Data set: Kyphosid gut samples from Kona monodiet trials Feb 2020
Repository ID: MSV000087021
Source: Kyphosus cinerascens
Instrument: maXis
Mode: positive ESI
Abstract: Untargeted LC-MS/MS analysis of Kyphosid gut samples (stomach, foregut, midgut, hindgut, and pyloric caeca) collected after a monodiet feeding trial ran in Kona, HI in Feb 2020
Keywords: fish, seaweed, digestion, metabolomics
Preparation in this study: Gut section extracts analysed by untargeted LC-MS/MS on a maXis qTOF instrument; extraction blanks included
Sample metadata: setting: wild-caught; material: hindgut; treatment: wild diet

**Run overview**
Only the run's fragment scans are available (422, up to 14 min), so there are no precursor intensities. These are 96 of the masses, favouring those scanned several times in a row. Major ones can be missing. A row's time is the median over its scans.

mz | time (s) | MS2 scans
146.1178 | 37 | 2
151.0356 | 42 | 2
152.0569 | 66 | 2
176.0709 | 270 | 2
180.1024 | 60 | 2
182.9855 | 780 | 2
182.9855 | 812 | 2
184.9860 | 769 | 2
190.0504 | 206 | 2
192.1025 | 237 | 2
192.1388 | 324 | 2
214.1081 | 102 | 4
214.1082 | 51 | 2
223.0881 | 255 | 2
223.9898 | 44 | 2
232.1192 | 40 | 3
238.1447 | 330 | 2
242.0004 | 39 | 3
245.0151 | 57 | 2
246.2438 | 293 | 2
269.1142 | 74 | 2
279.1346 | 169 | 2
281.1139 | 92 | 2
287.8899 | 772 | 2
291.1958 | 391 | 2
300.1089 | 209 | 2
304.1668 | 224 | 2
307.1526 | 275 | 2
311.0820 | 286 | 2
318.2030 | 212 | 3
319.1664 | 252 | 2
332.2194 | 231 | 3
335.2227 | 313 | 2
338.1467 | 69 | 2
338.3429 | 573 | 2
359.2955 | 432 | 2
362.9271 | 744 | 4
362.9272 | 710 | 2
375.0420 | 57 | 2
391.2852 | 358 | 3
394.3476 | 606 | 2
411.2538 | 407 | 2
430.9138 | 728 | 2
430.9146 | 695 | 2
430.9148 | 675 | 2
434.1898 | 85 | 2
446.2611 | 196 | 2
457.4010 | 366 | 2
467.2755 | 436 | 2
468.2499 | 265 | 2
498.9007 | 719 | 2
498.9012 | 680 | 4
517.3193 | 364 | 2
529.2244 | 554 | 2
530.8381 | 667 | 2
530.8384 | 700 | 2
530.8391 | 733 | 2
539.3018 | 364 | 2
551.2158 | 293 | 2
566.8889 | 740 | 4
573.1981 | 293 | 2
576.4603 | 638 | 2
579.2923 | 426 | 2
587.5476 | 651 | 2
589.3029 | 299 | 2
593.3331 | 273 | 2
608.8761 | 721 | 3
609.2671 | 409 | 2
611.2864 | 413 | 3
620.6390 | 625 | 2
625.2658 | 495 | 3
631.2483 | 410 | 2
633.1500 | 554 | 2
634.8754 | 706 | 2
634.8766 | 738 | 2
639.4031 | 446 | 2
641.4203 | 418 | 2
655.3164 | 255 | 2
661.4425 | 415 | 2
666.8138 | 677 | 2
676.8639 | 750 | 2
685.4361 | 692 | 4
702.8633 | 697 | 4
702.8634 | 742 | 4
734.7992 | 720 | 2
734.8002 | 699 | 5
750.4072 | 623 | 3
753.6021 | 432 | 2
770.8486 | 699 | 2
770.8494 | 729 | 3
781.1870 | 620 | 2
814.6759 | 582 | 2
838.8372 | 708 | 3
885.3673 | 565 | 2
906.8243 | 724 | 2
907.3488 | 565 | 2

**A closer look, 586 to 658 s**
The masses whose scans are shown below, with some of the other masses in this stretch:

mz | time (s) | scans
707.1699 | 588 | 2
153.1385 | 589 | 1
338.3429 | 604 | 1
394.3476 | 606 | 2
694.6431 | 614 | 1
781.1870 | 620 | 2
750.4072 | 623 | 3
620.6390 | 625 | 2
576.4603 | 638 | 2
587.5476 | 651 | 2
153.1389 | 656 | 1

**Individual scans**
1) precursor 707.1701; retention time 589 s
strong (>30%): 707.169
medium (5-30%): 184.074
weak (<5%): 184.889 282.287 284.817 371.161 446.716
Likely siloxane background ion. This scan alone may not settle the call.

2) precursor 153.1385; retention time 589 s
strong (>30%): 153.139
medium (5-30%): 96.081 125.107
Composition C9H17N2+; not identified further. Class: Azepanes. This scan alone may not settle the call.

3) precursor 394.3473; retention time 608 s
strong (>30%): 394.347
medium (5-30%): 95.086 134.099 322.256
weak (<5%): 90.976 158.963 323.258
Composition C28H44N+; not identified further. This scan alone may not settle the call.

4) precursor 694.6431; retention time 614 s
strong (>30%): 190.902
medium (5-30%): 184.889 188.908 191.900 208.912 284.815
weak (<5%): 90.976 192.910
Likely inorganic or metal-containing ion.

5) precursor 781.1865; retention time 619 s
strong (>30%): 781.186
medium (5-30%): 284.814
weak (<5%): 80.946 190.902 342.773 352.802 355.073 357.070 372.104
Likely siloxane background ion. This scan alone may not settle the call.

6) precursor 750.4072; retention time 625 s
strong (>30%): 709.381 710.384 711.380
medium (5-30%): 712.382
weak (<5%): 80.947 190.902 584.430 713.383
Tentative formulas, best first: C39H60NO13+, score 0.37.

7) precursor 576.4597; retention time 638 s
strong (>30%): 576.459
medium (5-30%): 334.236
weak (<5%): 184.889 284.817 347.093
Likely formula C33H63NO5 ([M+Na]+, ion C33H63NNaO5+). Class: Carboxylic acids and derivatives. This scan alone may not settle the call.
Candidates for C33H63NO5 [M+Na]+, with the chance of each: Topostin B-553, CCCCCCCCCCCCCC(CC(=O)NCC(=O)O)OC(=O)CCCCCCCCCCCC(C)C: 24%; NAGly 15:0/16:0, CCCCCCCCCCCCCCC(=O)OC(CCCCCCCC)CCCCCCC(=O)NCC(=O)O: 21%; CC(C)CCCCCCCCCCCC(=O)OC(CCCCCCCCCCC(C)C)CC(=O)NCC(=O)O: 6%; CC(C)CCCCCCCCCCCC(CC(=O)NCC(=O)O)OC(=O)CCCCCCCCCCC(C)C: 4%; something else: 45%

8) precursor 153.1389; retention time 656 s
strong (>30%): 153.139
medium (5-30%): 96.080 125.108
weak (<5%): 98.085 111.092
Composition C9H17N2+; not identified further. This scan alone may not settle the call.

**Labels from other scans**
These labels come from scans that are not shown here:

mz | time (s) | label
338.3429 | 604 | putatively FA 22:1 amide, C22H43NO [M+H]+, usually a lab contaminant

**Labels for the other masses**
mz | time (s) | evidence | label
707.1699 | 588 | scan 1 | probably a siloxane background ion
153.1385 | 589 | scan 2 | probably C9H17N2+
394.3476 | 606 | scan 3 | probably C28H44N+
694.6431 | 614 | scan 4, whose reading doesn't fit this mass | unassigned
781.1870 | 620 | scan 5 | probably a siloxane background ion
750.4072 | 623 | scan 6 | unassigned
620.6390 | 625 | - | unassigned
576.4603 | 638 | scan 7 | probably C33H63NO5 [M+Na]+
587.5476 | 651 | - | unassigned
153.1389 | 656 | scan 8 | probably C9H17N2+